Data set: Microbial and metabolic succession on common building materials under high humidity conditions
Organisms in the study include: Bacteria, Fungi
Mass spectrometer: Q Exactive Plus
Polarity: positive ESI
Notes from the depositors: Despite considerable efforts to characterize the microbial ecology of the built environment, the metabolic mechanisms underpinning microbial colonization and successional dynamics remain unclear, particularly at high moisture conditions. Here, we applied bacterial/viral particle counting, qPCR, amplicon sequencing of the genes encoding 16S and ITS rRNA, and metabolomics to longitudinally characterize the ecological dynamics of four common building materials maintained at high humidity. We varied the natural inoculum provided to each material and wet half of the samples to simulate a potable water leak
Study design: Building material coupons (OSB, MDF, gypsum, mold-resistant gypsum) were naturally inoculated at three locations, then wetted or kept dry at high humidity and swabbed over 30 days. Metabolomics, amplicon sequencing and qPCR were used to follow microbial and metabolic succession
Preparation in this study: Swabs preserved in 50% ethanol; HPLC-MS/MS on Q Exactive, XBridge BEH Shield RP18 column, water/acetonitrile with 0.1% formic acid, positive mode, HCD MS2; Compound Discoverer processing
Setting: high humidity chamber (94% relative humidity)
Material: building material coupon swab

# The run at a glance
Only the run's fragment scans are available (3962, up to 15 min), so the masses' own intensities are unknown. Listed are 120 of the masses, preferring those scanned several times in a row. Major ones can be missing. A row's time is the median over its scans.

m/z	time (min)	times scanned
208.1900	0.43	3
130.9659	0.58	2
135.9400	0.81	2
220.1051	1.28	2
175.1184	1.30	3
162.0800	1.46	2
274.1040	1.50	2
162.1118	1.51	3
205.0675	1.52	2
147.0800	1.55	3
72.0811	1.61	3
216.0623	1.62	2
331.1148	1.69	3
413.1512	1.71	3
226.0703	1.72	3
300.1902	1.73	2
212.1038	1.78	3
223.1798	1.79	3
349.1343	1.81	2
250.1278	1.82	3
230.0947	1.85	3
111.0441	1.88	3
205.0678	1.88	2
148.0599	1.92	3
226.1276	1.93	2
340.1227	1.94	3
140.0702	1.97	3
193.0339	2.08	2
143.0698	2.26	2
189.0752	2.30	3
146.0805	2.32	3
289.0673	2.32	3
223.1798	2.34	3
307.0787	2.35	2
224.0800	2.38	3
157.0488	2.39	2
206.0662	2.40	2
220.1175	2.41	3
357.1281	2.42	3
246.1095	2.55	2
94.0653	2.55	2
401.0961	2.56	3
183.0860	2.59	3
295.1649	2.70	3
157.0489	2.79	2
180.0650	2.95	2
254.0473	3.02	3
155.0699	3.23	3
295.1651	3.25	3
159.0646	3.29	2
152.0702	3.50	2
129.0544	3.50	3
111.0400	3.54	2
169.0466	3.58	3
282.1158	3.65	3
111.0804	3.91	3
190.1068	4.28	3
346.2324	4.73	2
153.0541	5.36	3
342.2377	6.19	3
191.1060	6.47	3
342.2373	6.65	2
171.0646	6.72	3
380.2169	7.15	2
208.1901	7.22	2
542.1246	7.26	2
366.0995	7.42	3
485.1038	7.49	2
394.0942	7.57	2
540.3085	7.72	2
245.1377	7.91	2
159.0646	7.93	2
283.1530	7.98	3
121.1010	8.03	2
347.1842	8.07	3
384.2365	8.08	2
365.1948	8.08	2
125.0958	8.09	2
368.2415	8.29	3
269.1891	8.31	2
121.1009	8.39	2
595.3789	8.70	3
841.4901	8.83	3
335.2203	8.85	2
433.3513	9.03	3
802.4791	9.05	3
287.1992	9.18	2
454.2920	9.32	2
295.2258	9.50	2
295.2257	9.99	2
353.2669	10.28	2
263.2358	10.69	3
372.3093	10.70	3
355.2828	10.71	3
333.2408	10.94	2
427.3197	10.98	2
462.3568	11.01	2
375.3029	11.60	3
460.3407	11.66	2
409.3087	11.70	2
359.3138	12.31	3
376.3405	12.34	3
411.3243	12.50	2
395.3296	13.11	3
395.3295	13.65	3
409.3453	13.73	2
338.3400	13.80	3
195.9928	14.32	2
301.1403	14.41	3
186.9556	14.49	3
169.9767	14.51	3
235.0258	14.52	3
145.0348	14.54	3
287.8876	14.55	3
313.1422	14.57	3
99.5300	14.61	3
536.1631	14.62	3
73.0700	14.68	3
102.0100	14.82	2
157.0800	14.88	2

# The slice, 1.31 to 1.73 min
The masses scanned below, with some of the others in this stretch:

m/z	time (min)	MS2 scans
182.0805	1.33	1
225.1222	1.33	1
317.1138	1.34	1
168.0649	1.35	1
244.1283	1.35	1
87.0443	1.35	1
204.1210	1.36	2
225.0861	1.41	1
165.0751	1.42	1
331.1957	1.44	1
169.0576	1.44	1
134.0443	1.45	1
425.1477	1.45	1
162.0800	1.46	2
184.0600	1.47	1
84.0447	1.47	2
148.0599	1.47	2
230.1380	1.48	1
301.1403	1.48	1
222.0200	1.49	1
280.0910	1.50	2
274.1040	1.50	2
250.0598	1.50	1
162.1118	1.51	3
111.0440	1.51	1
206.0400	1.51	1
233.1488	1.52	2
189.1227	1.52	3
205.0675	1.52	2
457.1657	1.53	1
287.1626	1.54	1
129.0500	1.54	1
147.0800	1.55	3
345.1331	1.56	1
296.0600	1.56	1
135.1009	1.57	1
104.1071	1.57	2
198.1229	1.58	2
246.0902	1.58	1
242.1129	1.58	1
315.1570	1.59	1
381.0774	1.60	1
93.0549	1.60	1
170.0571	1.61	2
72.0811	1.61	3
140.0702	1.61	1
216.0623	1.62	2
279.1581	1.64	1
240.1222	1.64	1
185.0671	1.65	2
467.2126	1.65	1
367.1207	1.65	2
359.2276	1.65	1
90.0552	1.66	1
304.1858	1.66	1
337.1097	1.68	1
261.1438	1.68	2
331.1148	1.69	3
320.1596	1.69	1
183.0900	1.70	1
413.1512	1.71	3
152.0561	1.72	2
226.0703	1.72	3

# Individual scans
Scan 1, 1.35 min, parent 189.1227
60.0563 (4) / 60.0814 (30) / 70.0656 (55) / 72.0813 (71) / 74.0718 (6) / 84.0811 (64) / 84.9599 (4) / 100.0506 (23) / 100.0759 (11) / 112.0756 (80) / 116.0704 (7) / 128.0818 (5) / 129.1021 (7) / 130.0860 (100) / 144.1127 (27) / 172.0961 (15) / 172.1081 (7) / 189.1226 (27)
Ion C8H17N2O3+, likely [M+H]+ of C8H16N2O3; structure open. Confidence 0.85.
Peak assignments:
  m/z 60.0814 C3H10N+
  m/z 70.0656 C4H8N+
  m/z 72.0813 C4H10N+
  m/z 84.0811 C5H10N+
  m/z 100.0759 C5H10NO+
  m/z 112.0756 C6H10NO+
  m/z 116.0704 C5H10NO2+
  m/z 129.1021 C6H13N2O+
  m/z 130.0860 C6H12NO2+
  m/z 172.0961 C8H14NO3+
  m/z 189.1226 precursor
Possible structures for C8H16N2O3 [M+H]+ (probability):
  N-alpha-acetyllysine, CC(=O)NC(CCCCN)C(=O)O 17%
  CC(=O)NCCCC(N)CC(=O)O 5%
  none of these 78%

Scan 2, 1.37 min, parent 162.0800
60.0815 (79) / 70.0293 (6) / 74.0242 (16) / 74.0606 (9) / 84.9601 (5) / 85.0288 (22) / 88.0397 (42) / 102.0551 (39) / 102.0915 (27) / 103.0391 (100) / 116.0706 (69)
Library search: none. Formula: undetermined.

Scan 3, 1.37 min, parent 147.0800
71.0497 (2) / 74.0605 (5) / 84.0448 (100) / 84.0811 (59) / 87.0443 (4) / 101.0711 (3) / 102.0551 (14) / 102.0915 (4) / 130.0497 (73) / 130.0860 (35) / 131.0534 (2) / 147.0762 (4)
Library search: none. Formula: undetermined. Fragments with one fitting formula: 84.0811 C5H10N+.

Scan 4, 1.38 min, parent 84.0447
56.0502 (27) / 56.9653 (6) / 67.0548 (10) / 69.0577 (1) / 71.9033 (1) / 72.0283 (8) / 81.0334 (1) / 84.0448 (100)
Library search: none. Formula: undetermined. Precursor loses CO to 56.0502.

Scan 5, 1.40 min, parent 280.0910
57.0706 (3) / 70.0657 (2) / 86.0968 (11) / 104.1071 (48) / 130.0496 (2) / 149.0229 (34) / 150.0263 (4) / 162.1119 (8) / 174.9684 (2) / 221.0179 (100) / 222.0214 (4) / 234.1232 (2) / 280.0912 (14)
Best structure, with high confidence: Glycero-3-phosphocholine, C[N+](C)(C)CCOP(=O)([O-])OCC(O)CO (C8H20NO6P, [M+Na]+). Confidence 0.94. Likely class: Glycerophospholipids.
Peak assignments:
  m/z 86.0968 C5H12N+
  m/z 104.1071 C5H14NO+ choline
  m/z 162.1119 C7H16NO3+
  m/z 221.0179 C5H11NaO6P+ from *CCOP(=O)([O-])OCC(O)CO
  m/z 280.0912 precursor
Possible structures for C8H20NO6P [M+Na]+ (probability):
  Glycero-3-phosphocholine, C[N+](C)(C)CCOP(=O)([O-])OCC(O)CO 94%
  none of these 6%

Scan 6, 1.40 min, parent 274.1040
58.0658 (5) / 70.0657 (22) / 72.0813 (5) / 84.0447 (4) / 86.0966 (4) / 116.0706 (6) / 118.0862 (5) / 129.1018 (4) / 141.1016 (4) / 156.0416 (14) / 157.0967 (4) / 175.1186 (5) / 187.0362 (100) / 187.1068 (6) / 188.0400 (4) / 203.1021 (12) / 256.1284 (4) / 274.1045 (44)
Best ion formula, uncertain: C13H17NNaO4+. Confidence 0.51.
Peak assignments:
  m/z 58.0658 C3H8N+
  m/z 70.0657 C4H8N+
  m/z 72.0813 C4H10N+
  m/z 116.0706 C5H10NO2+
  m/z 118.0862 C5H12NO2+
  m/z 156.0416 C8H7NNaO+
  m/z 187.0362 C9H8NaO3+
  m/z 274.1045 precursor

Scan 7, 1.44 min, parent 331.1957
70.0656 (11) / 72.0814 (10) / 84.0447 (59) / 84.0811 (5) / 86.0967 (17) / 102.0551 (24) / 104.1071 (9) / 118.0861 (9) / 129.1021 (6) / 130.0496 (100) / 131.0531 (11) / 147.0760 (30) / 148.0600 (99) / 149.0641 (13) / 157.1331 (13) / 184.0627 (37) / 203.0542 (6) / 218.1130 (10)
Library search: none. Formula: undetermined. Fragments with one fitting formula: 147.0760 C5H11N2O3+, 130.0496 C5H8NO3+, 129.1021 C6H13N2O+, 118.0861 C5H12NO2+, 104.1071 C5H14NO+, 102.0551 C4H8NO2+, 86.0967 C5H12N+, 84.0811 C5H10N+, 84.0447 C4H6NO+, 72.0814 C4H10N+, 70.0656 C4H8N+.

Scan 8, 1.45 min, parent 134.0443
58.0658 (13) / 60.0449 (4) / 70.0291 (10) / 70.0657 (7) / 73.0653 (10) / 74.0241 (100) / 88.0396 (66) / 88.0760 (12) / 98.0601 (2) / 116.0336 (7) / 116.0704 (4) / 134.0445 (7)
C4H7NO4, seen as [M+H]+. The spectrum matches Aspartic acid, O=C(O)CC(N)C(=O)O (MSI level 2). Compound class: Carboxylic acids and derivatives.
Peak assignments:
  m/z 70.0291 C3H4NO+
  m/z 74.0241 C2H4NO2+
  m/z 88.0396 C3H6NO2+
  m/z 116.0336 C4H6NO3+
  m/z 134.0445 precursor

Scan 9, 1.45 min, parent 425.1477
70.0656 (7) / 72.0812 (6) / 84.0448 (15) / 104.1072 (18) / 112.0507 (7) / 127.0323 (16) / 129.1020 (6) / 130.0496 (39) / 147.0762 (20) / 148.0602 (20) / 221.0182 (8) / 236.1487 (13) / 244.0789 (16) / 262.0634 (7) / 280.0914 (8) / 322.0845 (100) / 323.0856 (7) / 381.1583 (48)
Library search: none. Ranked ion formulas (unconfirmed): C18H25N4O6S+ 0.28. Precursor loses CO2 to 381.1583. Fragments with one fitting formula: 147.0762 C5H11N2O3+, 130.0496 C5H8NO3+, 129.1020 C6H13N2O+, 112.0507 C4H6N3O+, 104.1072 C5H14NO+, 84.0448 C4H6NO+, 72.0812 C4H10N+, 70.0656 C4H8N+.

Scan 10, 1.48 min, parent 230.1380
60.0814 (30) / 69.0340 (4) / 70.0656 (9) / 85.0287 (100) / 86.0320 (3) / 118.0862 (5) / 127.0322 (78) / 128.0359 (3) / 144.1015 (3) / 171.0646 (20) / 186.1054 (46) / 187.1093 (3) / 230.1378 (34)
Lipid: CAR 4:1 (C11H19NO4, [M+H]+).
Peak assignments:
  m/z 60.0814 C3H10N+
  m/z 70.0656 C4H8N+
  m/z 85.0287 C4H5O2+
  m/z 118.0862 C5H12NO2+
  m/z 171.0646 C8H11O4+
  m/z 230.1378 precursor

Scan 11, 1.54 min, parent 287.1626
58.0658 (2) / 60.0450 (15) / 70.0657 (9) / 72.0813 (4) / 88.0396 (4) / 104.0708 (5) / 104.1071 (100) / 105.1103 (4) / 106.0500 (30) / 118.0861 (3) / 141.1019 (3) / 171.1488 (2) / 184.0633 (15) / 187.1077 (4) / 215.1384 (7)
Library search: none. Formula: undetermined. Fragments with one fitting formula: 104.1071 C5H14NO+, 70.0657 C4H8N+, 60.0450 C2H6NO+.

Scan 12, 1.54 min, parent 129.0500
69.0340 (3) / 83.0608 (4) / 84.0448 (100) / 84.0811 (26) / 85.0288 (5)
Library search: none. Formula: undetermined.

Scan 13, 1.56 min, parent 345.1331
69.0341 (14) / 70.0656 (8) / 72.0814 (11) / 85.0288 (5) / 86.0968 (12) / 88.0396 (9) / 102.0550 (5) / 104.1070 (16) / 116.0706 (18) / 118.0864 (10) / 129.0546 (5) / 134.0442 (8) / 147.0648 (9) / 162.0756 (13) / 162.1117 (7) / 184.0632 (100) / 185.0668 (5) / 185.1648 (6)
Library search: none. Formula: undetermined. Fragments with one fitting formula: 129.0546 C6H9O3+, 118.0864 C5H12NO2+, 116.0706 C5H10NO2+, 104.1070 C5H14NO+, 102.0550 C4H8NO2+, 88.0396 C3H6NO2+, 86.0968 C5H12N+, 85.0288 C4H5O2+, 72.0814 C4H10N+, 70.0656 C4H8N+, 69.0341 C4H5O+.

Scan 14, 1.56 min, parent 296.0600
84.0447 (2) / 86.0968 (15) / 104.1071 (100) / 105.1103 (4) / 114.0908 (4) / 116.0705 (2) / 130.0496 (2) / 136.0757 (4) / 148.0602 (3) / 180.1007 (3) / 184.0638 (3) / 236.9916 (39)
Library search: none. Formula: undetermined. Fragments with one fitting formula: 86.0968 C5H12N+.

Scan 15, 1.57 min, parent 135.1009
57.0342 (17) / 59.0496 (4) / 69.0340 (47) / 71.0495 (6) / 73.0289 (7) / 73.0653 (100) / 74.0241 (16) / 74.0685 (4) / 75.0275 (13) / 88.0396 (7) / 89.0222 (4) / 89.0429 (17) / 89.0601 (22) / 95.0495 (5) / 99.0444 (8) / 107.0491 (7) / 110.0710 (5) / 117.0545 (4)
[M+H]+ of C6H14O3, probably 2-(2-Ethoxyethoxy)ethanol, CCOCCOCCO. Confidence 0.73. Likely class: Organooxygen compounds. A better scan would help confirm this.
Peak assignments:
  m/z 57.0342 C3H5O+
  m/z 69.0340 C4H5O+
  m/z 71.0495 C4H7O+
  m/z 73.0289 C3H5O2+
  m/z 73.0653 C4H9O+ from *CCOCC
  m/z 89.0601 C4H9O2+
Possible structures for C6H14O3 [M+H]+ (probability):
  2-(2-Ethoxyethoxy)ethanol, CCOCCOCCO 73%
  none of these 27%

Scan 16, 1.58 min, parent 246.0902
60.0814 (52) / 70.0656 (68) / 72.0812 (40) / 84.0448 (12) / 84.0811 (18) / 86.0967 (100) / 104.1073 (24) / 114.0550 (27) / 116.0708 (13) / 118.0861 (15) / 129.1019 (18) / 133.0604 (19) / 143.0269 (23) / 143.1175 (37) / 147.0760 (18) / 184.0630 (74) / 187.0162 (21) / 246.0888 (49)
Best ion formula, uncertain: C9H16N3O3S+. Confidence 0.51.
Peak assignments:
  m/z 60.0814 C3H10N+
  m/z 70.0656 C4H8N+
  m/z 72.0812 C4H10N+
  m/z 84.0448 C4H6NO+
  m/z 84.0811 C5H10N+
  m/z 86.0967 C5H12N+
  m/z 104.1073 C5H14NO+
  m/z 114.0550 C5H8NO2+
  m/z 116.0708 C5H10NO2+
  m/z 118.0861 C5H12NO2+
  m/z 129.1019 C6H13N2O+
  m/z 133.0604 C4H9N2O3+
  m/z 143.0269 C5H7N2OS+
  m/z 143.1175 C7H15N2O+
  m/z 147.0760 C5H11N2O3+
  m/z 187.0162 C6H7N2O3S+
  m/z 246.0888 precursor

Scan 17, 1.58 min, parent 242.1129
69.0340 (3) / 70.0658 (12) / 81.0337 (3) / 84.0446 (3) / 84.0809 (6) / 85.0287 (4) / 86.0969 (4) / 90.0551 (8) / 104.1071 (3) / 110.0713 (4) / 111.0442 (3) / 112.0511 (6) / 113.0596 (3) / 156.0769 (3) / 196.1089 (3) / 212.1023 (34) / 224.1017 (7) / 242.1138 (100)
The ion is C10H16N3O4+. Confidence 0.94.
Peak assignments:
  m/z 69.0340 C4H5O+
  m/z 70.0658 C4H8N+
  m/z 81.0337 C5H5O+
  m/z 84.0446 C4H6NO+
  m/z 84.0809 C5H10N+
  m/z 85.0287 C4H5O2+
  m/z 86.0969 C5H12N+
  m/z 90.0551 C3H8NO2+
  m/z 110.0713 C5H8N3+
  m/z 111.0442 C6H7O2+
  m/z 112.0511 C4H6N3O+
  m/z 113.0596 C6H9O2+
  m/z 156.0769 C6H10N3O2+
  m/z 212.1023 C9H14N3O3+
  m/z 242.1138 precursor

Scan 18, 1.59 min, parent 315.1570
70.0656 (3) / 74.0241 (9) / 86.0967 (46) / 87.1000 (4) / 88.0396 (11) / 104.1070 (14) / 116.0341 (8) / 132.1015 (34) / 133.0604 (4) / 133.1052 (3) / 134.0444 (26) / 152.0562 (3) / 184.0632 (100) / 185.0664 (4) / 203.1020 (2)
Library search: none. Formula: undetermined. Fragments with one fitting formula: 132.1015 C6H14NO2+, 104.1070 C5H14NO+, 88.0396 C3H6NO2+, 86.0967 C5H12N+, 74.0241 C2H4NO2+.

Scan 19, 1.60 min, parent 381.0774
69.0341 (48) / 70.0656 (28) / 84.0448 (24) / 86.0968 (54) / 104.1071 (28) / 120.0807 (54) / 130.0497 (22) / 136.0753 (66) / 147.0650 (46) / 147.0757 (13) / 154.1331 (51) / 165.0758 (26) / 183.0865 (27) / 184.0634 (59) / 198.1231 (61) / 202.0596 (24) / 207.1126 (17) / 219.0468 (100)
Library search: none. Formula: undetermined. Fragments with one fitting formula: 165.0758 C6H13O5+, 154.1331 C8H16N3+, 147.0757 C5H11N2O3+, 130.0497 C5H8NO3+, 120.0807 C8H10N+, 104.1071 C5H14NO+, 86.0968 C5H12N+, 84.0448 C4H6NO+, 70.0656 C4H8N+, 69.0341 C4H5O+.

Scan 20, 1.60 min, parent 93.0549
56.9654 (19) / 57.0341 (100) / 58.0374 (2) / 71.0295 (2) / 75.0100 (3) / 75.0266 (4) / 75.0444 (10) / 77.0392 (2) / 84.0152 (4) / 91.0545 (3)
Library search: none. Formula: undetermined. Precursor loses H2O to 75.0444, 2 H2O to 57.0341. Fragments with one fitting formula: 75.0444 C3H7O2+.

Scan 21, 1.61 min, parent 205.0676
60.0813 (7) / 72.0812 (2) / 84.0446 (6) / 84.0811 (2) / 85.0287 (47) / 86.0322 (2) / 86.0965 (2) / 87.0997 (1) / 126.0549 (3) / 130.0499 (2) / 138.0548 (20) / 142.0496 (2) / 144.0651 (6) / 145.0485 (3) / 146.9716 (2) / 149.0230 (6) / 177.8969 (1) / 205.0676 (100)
[M+Na]+ of C6H14O6; probably Mannitol, OCC(O)C(O)C(O)C(O)CO or a near isomer. Confidence 0.80.
Peak assignments:
  m/z 85.0287 C4H5O2+
  m/z 145.0485 C6H9O4+
  m/z 205.0676 precursor

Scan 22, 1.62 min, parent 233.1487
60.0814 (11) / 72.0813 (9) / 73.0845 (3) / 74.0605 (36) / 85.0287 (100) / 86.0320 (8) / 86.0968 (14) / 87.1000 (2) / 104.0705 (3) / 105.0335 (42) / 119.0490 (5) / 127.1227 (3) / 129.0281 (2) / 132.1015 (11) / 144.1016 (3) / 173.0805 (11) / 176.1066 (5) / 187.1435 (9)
Ion C10H21N2O4+, likely [M+H]+ of C10H20N2O4; structure open. Confidence 0.96. Likely class: Carboxylic acids and derivatives.
Peak assignments:
  m/z 60.0814 C3H10N+
  m/z 72.0813 C4H10N+
  m/z 74.0605 C3H8NO+
  m/z 85.0287 C4H5O2+
  m/z 86.0968 C5H12N+
  m/z 105.0335 C7H5O+
  m/z 119.0490 C8H7O+
  m/z 132.1015 C6H14NO2+
  m/z 173.0805 C8H13O4+
  m/z 187.1435 C9H19N2O2+

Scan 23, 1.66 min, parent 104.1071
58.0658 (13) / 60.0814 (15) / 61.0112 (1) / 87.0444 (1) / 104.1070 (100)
The ion is C5H14NO+. Confidence 1.00. Likely class: Organonitrogen compounds. May be an in-source fragment.
Peak assignments:
  m/z 58.0658 C3H8N+
  m/z 60.0814 C3H10N+
  m/z 104.1070 precursor

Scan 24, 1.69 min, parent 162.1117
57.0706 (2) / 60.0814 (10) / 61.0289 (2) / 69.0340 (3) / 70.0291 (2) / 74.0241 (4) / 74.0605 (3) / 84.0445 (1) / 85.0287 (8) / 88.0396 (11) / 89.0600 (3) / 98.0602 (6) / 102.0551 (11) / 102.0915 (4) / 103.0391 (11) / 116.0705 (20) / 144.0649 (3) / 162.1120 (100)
The ion is C7H16NO3+. Confidence 1.00.
Peak assignments:
  m/z 57.0706 C4H9+
  m/z 60.0814 C3H10N+
  m/z 61.0289 C2H5O2+
  m/z 69.0340 C4H5O+
  m/z 70.0291 C3H4NO+
  m/z 74.0241 C2H4NO2+
  m/z 74.0605 C3H8NO+
  m/z 84.0445 C4H6NO+
  m/z 85.0287 C4H5O2+
  m/z 88.0396 C3H6NO2+
  m/z 89.0600 C4H9O2+
  m/z 98.0602 C5H8NO+
  m/z 102.0551 C4H8NO2+
  m/z 102.0915 C5H12NO+
  m/z 103.0391 C4H7O3+
  m/z 116.0705 C5H10NO2+
  m/z 162.1120 precursor

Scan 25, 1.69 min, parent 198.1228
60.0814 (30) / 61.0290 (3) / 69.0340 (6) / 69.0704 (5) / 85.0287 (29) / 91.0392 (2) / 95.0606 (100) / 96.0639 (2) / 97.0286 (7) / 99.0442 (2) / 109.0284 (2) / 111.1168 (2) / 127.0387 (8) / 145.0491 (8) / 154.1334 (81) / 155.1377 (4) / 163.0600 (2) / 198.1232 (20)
[M+H]+ of C9H15N3O2, probably Hercynine, C[N+](C)(C)C(Cc1cnc[nH]1)C(=O)[O-]. Confidence 0.74.
Peak assignments:
  m/z 60.0814 C3H10N+ protonated trimethylamine
  m/z 69.0340 C4H5O+
  m/z 69.0704 C5H9+
  m/z 85.0287 C4H5O2+
  m/z 95.0606 C5H7N2+
  m/z 97.0286 C5H5O2+
  m/z 154.1334 C8H16N3+
  m/z 198.1232 precursor
Possible structures for C9H15N3O2 [M+H]+ (probability):
  Hercynine, C[N+](C)(C)C(Cc1cnc[nH]1)C(=O)[O-] 74%
  none of these 26%

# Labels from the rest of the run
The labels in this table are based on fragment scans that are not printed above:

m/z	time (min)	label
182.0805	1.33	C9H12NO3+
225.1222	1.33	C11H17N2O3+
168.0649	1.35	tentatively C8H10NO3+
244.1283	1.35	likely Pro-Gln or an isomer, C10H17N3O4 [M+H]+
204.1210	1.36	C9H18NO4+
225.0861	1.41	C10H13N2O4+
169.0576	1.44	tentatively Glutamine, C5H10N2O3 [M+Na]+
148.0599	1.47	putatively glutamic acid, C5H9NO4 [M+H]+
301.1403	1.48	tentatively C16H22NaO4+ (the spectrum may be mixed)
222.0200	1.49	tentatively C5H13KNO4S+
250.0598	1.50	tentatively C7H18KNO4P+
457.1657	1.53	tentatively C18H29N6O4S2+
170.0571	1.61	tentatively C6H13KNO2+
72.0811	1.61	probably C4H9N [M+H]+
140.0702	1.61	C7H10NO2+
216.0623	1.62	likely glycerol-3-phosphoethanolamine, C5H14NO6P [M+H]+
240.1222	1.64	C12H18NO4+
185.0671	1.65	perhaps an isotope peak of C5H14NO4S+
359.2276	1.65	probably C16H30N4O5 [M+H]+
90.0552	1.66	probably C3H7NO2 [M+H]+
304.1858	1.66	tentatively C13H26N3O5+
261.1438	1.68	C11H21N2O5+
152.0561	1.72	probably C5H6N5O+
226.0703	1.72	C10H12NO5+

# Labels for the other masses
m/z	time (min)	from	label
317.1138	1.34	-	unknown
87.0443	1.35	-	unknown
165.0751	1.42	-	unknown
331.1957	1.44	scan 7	unknown
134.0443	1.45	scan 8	putatively Aspartic acid, C4H7NO4 [M+H]+
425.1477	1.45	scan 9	unknown
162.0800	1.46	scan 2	unknown
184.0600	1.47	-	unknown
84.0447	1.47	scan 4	unknown
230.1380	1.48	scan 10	CAR 4:1, C11H19NO4 [M+H]+
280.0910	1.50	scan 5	Glycero-3-phosphocholine, C8H20NO6P [M+Na]+
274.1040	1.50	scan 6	tentatively C13H17NNaO4+
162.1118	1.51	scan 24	C7H16NO3+
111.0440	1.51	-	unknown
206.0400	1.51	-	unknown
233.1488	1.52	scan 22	probably C10H20N2O4 [M+H]+
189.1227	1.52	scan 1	probably C8H16N2O3 [M+H]+
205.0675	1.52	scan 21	likely Mannitol or an isomer, C6H14O6 [M+Na]+
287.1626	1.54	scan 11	unknown
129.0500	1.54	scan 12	unknown
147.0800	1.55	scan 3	unknown
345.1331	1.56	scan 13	unknown
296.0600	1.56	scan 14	unknown
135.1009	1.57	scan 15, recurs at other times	likely 2-(2-Ethoxyethoxy)ethanol, C6H14O3 [M+H]+, usually a lab contaminant (perhaps background, or a peak's tail)
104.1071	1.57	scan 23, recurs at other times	C5H14NO+ (perhaps background, or a peak's tail)
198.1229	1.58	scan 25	likely Hercynine, C9H15N3O2 [M+H]+
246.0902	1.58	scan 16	tentatively C9H16N3O3S+
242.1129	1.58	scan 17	C10H16N3O4+
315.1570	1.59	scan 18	unknown
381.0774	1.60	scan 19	unknown
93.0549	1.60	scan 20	unknown
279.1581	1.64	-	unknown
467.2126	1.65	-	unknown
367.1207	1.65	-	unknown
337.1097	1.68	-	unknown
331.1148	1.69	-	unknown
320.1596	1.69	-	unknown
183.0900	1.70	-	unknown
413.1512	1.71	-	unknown